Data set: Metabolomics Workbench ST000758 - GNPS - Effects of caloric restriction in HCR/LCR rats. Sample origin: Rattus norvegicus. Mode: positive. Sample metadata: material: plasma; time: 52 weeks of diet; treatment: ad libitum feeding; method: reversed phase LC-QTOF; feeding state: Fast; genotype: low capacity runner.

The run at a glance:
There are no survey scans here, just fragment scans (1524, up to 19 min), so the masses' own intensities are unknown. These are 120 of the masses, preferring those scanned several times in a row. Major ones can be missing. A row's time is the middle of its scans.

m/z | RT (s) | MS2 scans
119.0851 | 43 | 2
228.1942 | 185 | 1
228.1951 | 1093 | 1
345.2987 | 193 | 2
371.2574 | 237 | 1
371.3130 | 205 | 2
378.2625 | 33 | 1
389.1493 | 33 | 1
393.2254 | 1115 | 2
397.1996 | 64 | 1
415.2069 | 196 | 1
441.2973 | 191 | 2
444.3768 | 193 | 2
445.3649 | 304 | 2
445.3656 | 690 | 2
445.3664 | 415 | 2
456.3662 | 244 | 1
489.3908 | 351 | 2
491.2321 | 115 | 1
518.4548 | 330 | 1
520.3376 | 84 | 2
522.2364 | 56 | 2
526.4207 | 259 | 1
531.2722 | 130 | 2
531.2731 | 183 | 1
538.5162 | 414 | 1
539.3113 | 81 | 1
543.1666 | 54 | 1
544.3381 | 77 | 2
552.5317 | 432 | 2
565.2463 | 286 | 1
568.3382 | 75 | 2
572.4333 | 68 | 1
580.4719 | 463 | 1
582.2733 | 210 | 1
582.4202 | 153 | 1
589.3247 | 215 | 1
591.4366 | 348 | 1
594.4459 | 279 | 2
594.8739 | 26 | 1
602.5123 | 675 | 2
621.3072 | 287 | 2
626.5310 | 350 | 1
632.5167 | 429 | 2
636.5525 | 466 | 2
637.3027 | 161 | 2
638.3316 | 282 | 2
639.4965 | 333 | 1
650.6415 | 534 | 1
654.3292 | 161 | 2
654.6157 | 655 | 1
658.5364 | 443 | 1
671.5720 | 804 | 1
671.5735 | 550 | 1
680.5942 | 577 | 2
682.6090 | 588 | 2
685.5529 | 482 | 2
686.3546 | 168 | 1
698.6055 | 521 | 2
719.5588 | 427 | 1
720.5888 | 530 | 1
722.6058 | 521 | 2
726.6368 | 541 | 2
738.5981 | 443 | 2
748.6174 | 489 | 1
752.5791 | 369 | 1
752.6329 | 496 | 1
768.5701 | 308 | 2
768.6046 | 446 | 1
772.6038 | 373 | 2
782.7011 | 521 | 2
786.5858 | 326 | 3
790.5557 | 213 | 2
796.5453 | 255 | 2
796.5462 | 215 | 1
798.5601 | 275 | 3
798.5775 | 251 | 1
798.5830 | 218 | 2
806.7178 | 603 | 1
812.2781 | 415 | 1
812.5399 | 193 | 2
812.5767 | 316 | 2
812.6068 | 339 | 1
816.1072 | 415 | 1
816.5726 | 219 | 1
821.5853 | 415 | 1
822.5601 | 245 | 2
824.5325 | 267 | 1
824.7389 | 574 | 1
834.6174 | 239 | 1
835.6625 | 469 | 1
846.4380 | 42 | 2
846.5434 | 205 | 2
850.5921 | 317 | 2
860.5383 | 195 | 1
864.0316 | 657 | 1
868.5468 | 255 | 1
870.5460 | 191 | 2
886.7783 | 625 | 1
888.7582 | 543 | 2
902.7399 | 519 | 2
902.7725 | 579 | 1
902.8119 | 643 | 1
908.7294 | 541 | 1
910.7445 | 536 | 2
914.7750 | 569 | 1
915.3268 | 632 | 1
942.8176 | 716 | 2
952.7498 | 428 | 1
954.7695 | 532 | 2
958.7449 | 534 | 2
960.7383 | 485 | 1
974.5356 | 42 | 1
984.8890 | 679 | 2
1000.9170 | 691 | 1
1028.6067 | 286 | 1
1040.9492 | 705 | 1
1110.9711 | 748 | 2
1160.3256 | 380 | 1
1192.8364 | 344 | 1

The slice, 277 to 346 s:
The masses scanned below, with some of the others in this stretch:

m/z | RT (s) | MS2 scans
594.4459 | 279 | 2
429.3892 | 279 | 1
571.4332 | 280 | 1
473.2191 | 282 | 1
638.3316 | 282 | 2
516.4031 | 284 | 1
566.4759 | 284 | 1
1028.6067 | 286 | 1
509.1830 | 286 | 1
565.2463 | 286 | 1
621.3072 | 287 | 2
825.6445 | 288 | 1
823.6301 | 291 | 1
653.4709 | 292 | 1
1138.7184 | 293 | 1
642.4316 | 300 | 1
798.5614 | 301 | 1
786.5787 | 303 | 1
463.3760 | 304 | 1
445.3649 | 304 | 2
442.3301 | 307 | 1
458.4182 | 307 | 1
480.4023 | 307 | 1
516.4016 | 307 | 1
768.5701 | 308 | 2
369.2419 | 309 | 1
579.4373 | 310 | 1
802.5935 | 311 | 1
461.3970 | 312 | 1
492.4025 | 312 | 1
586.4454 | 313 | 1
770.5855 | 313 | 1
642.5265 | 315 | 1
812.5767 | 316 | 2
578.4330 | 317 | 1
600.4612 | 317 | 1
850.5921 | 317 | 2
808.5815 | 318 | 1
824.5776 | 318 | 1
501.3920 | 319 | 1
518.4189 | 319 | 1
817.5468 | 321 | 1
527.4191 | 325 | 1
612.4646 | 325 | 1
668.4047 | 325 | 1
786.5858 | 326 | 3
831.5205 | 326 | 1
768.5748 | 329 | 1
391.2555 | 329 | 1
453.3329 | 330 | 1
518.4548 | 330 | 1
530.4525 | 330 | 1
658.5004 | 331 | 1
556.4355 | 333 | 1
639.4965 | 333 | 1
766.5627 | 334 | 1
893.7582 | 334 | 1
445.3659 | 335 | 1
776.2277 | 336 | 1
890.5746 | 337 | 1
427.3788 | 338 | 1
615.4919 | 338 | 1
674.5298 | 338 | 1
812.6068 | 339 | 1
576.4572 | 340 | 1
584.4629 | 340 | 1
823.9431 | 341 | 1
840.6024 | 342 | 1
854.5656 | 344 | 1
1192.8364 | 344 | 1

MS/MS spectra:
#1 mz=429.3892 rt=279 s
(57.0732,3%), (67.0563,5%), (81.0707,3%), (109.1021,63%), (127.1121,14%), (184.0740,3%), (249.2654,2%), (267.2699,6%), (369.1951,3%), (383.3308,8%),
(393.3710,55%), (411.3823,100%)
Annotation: Likely formula C26H52O4 ([M+H]+, ion C26H53O4+). Estimated probability 1.00. Likely class: Fatty Acyls.
Fragment ions:
109.1021 C8H13+
127.1121 C8H15O+
267.2699 C18H35O+
393.3710 C26H49O2+
411.3823 C26H51O3+

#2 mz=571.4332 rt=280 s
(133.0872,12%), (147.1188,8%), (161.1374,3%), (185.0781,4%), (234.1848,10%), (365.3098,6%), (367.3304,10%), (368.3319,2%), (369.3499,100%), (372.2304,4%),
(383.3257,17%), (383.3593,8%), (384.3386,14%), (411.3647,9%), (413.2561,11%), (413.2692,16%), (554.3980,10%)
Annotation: Ion formula probably C36H59O5+. This scan alone may not settle the call. Estimated probability 0.77.
Structure candidates for C36H58O5 [M+H]+, most likely first:
CC(C)CCCC(C)C1CCC2C3CC=C4CC(OCC(O)CC5=CC(=O)OC(C)(C)O5)CCC4(C)C3CCC12C: 0.05
C=C(C)C1CCC2(CO)CCC3(C)C(CCC4C5(C)CCC(OC(=O)CC(C)(C)C(=O)O)C(C)(C)C5CCC43C)C12: 0.03
CC1=CCC2(CO)CCC3(C)C(CCC4C5(C)CCC(OC(=O)CC(C)(C)C(=O)O)C(C)(C)C5CCC43C)C2C1C: 0.03
other: 0.89
Fragment ions:
369.3499 C27H45+
384.3386 C27H44O+•
411.3647 C29H47O+
413.2692 C26H37O4+

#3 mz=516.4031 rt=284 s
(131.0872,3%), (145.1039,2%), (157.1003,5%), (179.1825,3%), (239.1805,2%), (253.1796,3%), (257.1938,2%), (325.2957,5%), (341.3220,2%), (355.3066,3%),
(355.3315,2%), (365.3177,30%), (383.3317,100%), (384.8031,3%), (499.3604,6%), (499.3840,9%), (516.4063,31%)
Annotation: Composition C32H54NO4+; not identified further. Estimated probability 0.92. Likely class: Steroids and steroid derivatives.
Fragment ions:
157.1003 C12H13+
365.3177 C27H41+
383.3317 C27H43O+
516.4063 C32H54NO4+ precursor

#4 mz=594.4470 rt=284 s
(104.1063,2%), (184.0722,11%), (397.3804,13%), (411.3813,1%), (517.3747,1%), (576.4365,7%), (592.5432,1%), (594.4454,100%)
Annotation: [M+H]+ of LPC 23:0, C31H64NO7P (rule-based lipid annotation).
Fragment ions:
104.1063 C5H14NO+
184.0722 C5H15NO4P+
397.3804 C29H49+
411.3813 C26H51O3+
576.4365 C31H63NO6P+
594.4454 C31H65NO7P+ precursor

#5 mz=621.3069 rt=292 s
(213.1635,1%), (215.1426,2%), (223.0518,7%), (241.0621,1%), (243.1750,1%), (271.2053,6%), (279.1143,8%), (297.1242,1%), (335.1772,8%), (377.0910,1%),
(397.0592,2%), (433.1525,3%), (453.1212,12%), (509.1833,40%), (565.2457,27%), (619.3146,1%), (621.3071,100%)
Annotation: Likely formula C33H50O7P2 ([M+H]+, ion C33H51O7P2+). Estimated probability 0.94. Likely class: Benzene and substituted derivatives.
Fragment ions:
215.1426 C15H19O+
223.0518 C11H12O3P+
271.2053 C19H27O+
279.1143 C15H20O3P+
397.0592 C17H19O7P2+
433.1525 C19H31O7P2+
453.1212 C21H27O7P2+
509.1833 C25H35O7P2+
565.2457 C29H43O7P2+
621.3071 C33H51O7P2+ precursor

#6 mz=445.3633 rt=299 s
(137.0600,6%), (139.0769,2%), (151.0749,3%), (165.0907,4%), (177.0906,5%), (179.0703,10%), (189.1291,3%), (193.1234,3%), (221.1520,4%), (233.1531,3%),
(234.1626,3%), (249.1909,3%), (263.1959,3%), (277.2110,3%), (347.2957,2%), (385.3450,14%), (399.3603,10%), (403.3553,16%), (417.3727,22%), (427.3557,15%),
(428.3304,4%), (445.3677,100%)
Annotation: Composition C29H49O3+; not identified further. Estimated probability 0.97. Likely class: Prenol lipids.
Structure candidates for C29H48O3 [M+H]+, most likely first:
CC(=O)Oc1cc(C)c2c(c1)CCC(C)(CCCC(C)CCCC(C)CCCC(C)C)O2: 0.17
CC(=CCC1=C(C)C(=O)C2(C)OC2(C)C1=O)CCCC(C)CCCC(C)CCCC(C)C: 0.05
Cc1c(C)c2c(c(C)c1O)CC(=O)C(C)(CCCC(C)CCCC(C)CCCC(C)C)O2: 0.03
other: 0.75
Fragment ions:
137.0600 C8H9O2+
151.0749 C9H11O2+
165.0907 C10H13O2+
177.0906 C11H13O2+
179.0703 C10H11O3+
193.1234 C12H17O2+
221.1520 C14H21O2+
233.1531 C15H21O2+
234.1626 C15H22O2+•
347.2957 C23H39O2+
385.3450 C27H45O+
399.3603 C28H47O+
403.3553 C27H47O2+
417.3727 C28H49O2+
427.3557 C29H47O2+
445.3677 C29H49O3+ precursor

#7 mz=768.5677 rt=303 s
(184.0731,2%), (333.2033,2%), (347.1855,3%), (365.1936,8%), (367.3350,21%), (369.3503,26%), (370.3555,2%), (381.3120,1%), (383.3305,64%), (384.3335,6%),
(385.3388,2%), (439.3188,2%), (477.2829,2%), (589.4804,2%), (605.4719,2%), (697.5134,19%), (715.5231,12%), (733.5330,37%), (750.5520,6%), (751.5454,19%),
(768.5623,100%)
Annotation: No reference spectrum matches. No formula scored well. Mass differences fit NH3 to 751.5454, H2O + NH3 to 733.5330.

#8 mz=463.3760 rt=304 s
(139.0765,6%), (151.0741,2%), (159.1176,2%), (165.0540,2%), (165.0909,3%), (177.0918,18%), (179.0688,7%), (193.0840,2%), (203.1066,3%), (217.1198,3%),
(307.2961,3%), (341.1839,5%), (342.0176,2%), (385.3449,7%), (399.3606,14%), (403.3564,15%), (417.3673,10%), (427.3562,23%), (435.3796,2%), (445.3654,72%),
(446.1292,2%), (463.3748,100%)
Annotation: Composition C29H51O4+; not identified further. Estimated probability 1.00.
Fragment ions:
139.0765 C8H11O2+
165.0909 C10H13O2+
177.0918 C11H13O2+
385.3449 C27H45O+
399.3606 C28H47O+
403.3564 C27H47O2+
427.3562 C29H47O2+
445.3654 C29H49O3+
463.3748 C29H51O4+ precursor

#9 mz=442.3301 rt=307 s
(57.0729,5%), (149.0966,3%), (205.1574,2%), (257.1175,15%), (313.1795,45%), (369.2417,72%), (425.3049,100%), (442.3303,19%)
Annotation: Composition C28H44NO3+; not identified further. Estimated probability 0.98.
Fragment ions:
257.1175 C16H17O3+
313.1795 C20H25O3+
369.2417 C24H33O3+
425.3049 C28H41O3+
442.3303 C28H44NO3+ precursor

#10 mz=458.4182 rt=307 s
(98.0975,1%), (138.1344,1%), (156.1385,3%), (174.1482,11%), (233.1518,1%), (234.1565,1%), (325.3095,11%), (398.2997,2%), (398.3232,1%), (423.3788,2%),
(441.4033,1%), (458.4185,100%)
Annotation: Likely formula C27H55NO4 ([M+H]+, ion C27H56NO4+). Estimated probability 0.92. Likely class: Fatty Acyls.
Structure candidates for C27H55NO4 [M+H]+, most likely first:
CCCCCCCCCCCCCCCCCC(=O)OC(C)CN(CC(C)O)CC(C)O (in silico): 0.10
other: 0.90
Fragment ions:
98.0975 C6H12N+
156.1385 C9H18NO+
174.1482 C9H20NO2+
325.3095 C21H41O2+
458.4185 C27H56NO4+ precursor

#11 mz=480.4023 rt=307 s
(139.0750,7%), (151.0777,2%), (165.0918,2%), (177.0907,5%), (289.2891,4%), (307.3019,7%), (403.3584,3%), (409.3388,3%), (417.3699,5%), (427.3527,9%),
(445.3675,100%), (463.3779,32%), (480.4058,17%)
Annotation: Comes out with scan 10, and together they fit one molecule, C27H55NO4, as [M+H]+ there and [M+Na]+ here. That would make the ion C27H55NNaO4+.
Fragment ions:
139.0750 C8H11O2+
307.3019 C21H39O+
417.3699 C26H50NaO2+
463.3779 C27H52NaO4+
480.4058 C27H55NNaO4+ precursor

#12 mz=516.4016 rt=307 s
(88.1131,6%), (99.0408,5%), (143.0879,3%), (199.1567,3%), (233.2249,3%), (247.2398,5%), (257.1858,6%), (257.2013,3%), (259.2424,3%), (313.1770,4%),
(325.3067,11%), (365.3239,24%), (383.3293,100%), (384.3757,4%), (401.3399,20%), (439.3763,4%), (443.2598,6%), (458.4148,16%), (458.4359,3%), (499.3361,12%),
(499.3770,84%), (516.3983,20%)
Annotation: Ion formula probably C32H54NO4+. Estimated probability 0.53.
Fragment ions:
88.1131 C5H14N+
383.3293 C27H43O+
401.3399 C27H45O2+
439.3763 C27H51O4+
458.4148 C31H54O2+•
499.3770 C32H51O4+

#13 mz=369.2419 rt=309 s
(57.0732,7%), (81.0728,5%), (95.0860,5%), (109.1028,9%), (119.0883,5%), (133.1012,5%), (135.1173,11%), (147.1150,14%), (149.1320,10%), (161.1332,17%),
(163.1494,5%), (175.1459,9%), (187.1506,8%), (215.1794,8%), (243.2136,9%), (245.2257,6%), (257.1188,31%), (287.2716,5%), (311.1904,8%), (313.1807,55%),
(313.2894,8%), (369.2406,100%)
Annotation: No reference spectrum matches. No formula scored well. Mass differences fit C4H8 to 313.1807. By mass alone: 161.1332 C12H17+, 149.1320 C11H17+, 135.1173 C10H15+, 133.1012 C10H13+, 95.0860 C7H11+.

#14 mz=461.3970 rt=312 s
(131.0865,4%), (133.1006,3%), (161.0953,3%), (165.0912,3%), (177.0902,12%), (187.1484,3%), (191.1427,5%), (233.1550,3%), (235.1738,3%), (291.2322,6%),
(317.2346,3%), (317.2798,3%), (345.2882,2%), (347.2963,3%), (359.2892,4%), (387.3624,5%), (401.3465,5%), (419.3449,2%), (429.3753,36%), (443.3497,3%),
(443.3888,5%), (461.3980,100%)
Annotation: Ion formula probably C30H53O3+. Estimated probability 0.80.
Structure candidates for C30H52O3 [M+H]+, most likely first:
Schleicherastatin 1, CCC(CC(O)C(C)C1CCC2C3C(OC)C=C4CC(O)CCC4(C)C3CCC12C)C(C)C: 0.22
COC1Cc2c(C)c(O)c(C)c(C)c2OC1(C)CCCC(C)CCCC(C)CCCC(C)C: 0.07
COCc1c(C)c(C)c(O)c2c1OC(C)(CCCC(C)CCCC(C)CCCC(C)C)CC2: 0.07
COC1(OC)CCC2(C)C(C1)C(=O)CC1C2CCC2(C)C(C(C)CCC(C)C(C)C)CCC12: 0.05
other: 0.59
Fragment ions:
131.0865 C10H11+
133.1006 C10H13+
161.0953 C11H13O+
165.0912 C10H13O2+
177.0902 C11H13O2+
187.1484 C14H19+
191.1427 C13H19O+
233.1550 C15H21O2+
291.2322 C19H31O2+
347.2963 C23H39O2+
387.3624 C27H47O+
429.3753 C29H49O2+
443.3888 C30H51O2+
461.3980 C30H53O3+ precursor

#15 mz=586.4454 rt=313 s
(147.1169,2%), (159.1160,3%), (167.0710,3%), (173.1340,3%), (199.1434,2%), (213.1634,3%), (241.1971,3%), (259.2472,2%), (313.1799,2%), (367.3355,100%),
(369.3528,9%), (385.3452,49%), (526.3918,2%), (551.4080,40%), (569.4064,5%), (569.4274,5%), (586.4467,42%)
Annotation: Likely formula C36H56O5 ([M+NH4]+, ion C36H60NO5+). Estimated probability 0.91. Likely class: Steroids and steroid derivatives.
Fragment ions:
367.3355 C27H43+
369.3528 C27H45+
385.3452 C27H45O+
551.4080 C36H55O4+
586.4467 C36H60NO5+ precursor

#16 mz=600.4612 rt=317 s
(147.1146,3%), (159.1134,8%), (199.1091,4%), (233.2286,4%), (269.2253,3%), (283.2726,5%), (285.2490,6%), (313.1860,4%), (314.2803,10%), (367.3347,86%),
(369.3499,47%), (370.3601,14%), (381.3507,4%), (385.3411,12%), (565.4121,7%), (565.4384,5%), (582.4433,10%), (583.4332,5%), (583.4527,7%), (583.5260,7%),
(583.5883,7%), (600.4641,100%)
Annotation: Ion formula probably C37H62NO5+. This scan alone may not settle the call. Estimated probability 0.64.
Fragment ions:
367.3347 C27H43+
369.3499 C27H45+
370.3601 C27H46+•
381.3507 C28H45+
583.4332 C37H59O5+
600.4641 C37H62NO5+ precursor

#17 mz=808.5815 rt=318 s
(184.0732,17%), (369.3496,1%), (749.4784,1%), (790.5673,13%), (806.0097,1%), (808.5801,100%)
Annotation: Level 3: PC 38:5 | C46H82NO8P | [M+H]+.
Fragment ions:
184.0732 C5H15NO4P+
369.3496 C27H45+
808.5801 C46H83NO8P+ precursor

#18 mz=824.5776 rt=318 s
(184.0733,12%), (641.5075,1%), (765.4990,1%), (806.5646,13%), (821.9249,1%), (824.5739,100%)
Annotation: Likely formula C46H82NO9P ([M+H]+, ion C46H83NO9P+). Estimated probability 0.88. Likely class: Glycerophospholipids.
Fragment ions:
184.0733 C5H15NO4P+
806.5646 C46H81NO8P+
824.5739 C46H83NO9P+ precursor

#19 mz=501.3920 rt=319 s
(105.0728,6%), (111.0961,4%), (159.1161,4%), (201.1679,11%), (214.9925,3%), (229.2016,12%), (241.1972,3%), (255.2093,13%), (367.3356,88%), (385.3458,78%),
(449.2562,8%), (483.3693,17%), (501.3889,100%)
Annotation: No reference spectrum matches. Formula candidates: C29H57O4S+, score 0.27.

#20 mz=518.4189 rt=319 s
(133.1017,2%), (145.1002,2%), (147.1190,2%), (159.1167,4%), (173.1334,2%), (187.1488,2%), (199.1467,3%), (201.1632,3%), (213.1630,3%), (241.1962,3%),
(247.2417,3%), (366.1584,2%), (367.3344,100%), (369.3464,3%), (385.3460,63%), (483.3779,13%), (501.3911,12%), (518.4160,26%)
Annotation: Composition C32H56NO4+; not identified further. Estimated probability 0.99. Likely class: Steroids and steroid derivatives.
Fragment ions:
159.1167 C12H15+
367.3344 C27H43+
385.3460 C27H45O+
501.3911 C32H53O4+
518.4160 C32H56NO4+ precursor

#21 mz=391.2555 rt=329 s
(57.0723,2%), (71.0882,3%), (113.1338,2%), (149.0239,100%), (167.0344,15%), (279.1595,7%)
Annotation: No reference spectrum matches. Formula candidates: C22H35N2O4+, score 0.20.

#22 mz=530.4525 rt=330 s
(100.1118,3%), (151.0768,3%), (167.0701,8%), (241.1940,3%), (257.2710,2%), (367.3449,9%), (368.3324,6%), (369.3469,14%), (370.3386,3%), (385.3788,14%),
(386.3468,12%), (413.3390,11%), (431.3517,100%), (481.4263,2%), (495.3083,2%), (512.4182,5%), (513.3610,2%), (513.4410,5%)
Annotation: Composition C34H60NO3+; not identified further. This scan alone may not settle the call. Estimated probability 0.92.
Fragment ions:
167.0701 C9H11O3+
368.3324 C26H42N+
413.3390 C28H45O2+
431.3517 C28H47O3+

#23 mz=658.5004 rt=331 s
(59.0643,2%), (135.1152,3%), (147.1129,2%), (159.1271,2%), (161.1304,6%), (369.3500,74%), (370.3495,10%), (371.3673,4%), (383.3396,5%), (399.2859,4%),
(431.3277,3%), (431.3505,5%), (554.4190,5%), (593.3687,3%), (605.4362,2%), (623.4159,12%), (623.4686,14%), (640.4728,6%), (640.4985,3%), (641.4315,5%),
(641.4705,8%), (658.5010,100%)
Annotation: Ion formula probably C40H68NO6+. This scan alone may not settle the call. Estimated probability 0.70.
Fragment ions:
369.3500 C27H45+
370.3495 C26H44N+
371.3673 C27H47+
431.3505 C28H47O3+
554.4190 C35H56NO4+
623.4686 C40H63O5+
640.4985 C40H66NO5+
658.5010 C40H68NO6+ precursor

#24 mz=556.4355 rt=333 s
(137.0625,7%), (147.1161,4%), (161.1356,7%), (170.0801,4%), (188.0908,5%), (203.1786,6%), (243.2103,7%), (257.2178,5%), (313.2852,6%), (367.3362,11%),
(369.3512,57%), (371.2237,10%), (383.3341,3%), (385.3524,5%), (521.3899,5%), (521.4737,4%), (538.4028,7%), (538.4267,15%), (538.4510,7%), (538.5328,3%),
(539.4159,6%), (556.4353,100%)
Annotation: Ion formula probably C35H58NO4+. Estimated probability 0.53.
Fragment ions:
147.1161 C11H15+
170.0801 C8H12NO3+
188.0908 C8H14NO4+
203.1786 C15H23+
243.2103 C18H27+
367.3362 C27H43+
369.3512 C27H45+
371.2237 C23H31O4+
538.4028 C35H54O4+•
538.4267 C35H56NO3+
556.4353 C35H58NO4+ precursor

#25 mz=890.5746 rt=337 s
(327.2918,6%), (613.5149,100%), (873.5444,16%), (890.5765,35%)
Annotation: Likely formula C46H81O13P ([M+NH4]+, ion C46H85NO13P+). Estimated probability 0.99. Likely class: Glycerophospholipids.
Fragment ions:
873.5444 C46H82O13P+
890.5765 C46H85NO13P+ precursor

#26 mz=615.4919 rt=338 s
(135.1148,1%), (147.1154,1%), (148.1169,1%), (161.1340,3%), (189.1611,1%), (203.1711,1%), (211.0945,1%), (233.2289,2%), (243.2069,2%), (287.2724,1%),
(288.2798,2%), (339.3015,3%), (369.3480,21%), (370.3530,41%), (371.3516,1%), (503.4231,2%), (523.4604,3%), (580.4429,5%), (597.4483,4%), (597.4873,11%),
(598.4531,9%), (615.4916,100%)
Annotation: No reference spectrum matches. Formula candidates: C34H67N2O7+, score 0.20. Mass differences fit H2O to 597.4873.

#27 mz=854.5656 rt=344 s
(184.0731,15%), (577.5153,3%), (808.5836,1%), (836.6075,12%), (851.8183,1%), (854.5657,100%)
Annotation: PC 42:10, C50H80NO8P, [M+H]+; phosphatidylcholine by its class-specific fragments.
Fragment ions:
184.0731 C5H15NO4P+
854.5657 C50H81NO8P+ precursor

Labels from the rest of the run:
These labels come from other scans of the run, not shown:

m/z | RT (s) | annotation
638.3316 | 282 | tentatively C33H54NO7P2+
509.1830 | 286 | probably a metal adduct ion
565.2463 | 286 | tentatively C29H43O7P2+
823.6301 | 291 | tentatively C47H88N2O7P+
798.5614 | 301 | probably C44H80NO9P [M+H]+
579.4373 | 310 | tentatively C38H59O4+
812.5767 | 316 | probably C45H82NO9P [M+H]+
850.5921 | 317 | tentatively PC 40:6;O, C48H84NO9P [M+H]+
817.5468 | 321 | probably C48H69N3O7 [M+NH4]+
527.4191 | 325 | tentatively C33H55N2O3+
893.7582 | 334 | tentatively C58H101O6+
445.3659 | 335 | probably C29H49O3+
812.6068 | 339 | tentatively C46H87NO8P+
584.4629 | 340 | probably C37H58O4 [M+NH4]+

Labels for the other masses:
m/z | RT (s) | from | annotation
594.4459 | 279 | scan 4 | LPC 23:0, C31H64NO7P [M+H]+
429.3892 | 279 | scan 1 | probably C26H52O4 [M+H]+
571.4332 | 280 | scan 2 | tentatively C36H59O5+
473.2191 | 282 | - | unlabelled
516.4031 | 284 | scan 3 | C32H54NO4+
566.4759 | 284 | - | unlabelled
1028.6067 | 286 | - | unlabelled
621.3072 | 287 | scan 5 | probably C33H50O7P2 [M+H]+
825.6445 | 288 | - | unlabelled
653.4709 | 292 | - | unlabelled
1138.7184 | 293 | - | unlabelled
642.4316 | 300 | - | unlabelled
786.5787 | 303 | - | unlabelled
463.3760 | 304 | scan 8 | C29H51O4+
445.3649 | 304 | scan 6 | C29H49O3+
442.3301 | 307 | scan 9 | C28H44NO3+
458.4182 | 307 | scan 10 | probably C27H55NO4 [M+H]+
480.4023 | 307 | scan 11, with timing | probably [M+Na]+ of the molecule that gives 458.4182 (C27H55NO4)
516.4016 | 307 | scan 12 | tentatively C32H54NO4+
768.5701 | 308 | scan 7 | unlabelled
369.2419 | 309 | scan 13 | unlabelled
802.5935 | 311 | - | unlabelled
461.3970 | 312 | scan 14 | tentatively C30H53O3+
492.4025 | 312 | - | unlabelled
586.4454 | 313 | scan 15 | probably C36H56O5 [M+NH4]+
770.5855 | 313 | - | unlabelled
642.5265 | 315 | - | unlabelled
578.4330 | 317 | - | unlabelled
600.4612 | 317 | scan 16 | tentatively C37H62NO5+
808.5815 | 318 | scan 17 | PC 38:5, C46H82NO8P [M+H]+
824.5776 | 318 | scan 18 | probably C46H82NO9P [M+H]+
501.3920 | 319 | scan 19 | unlabelled
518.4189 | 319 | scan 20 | C32H56NO4+
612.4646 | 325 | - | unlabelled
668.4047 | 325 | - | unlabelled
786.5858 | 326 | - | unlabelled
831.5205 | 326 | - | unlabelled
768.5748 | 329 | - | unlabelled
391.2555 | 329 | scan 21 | unlabelled
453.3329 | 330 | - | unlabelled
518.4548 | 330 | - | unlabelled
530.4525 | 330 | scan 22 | probably C34H60NO3+
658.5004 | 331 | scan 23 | tentatively C40H68NO6+
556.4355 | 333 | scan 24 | tentatively C35H58NO4+
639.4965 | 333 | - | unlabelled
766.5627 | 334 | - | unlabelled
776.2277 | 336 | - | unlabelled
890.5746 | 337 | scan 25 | probably C46H81O13P [M+NH4]+
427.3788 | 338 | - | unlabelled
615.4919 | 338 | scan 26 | unlabelled
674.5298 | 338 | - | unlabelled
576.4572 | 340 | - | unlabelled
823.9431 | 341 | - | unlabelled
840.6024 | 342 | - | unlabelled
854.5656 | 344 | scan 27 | PC 42:10, C50H80NO8P [M+H]+
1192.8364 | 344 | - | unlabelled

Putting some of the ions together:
- At 307 s, 2 masses probably come from one molecule, C27H55NO4: 458.4182 [M+H]+ and 480.4023 [M+Na]+.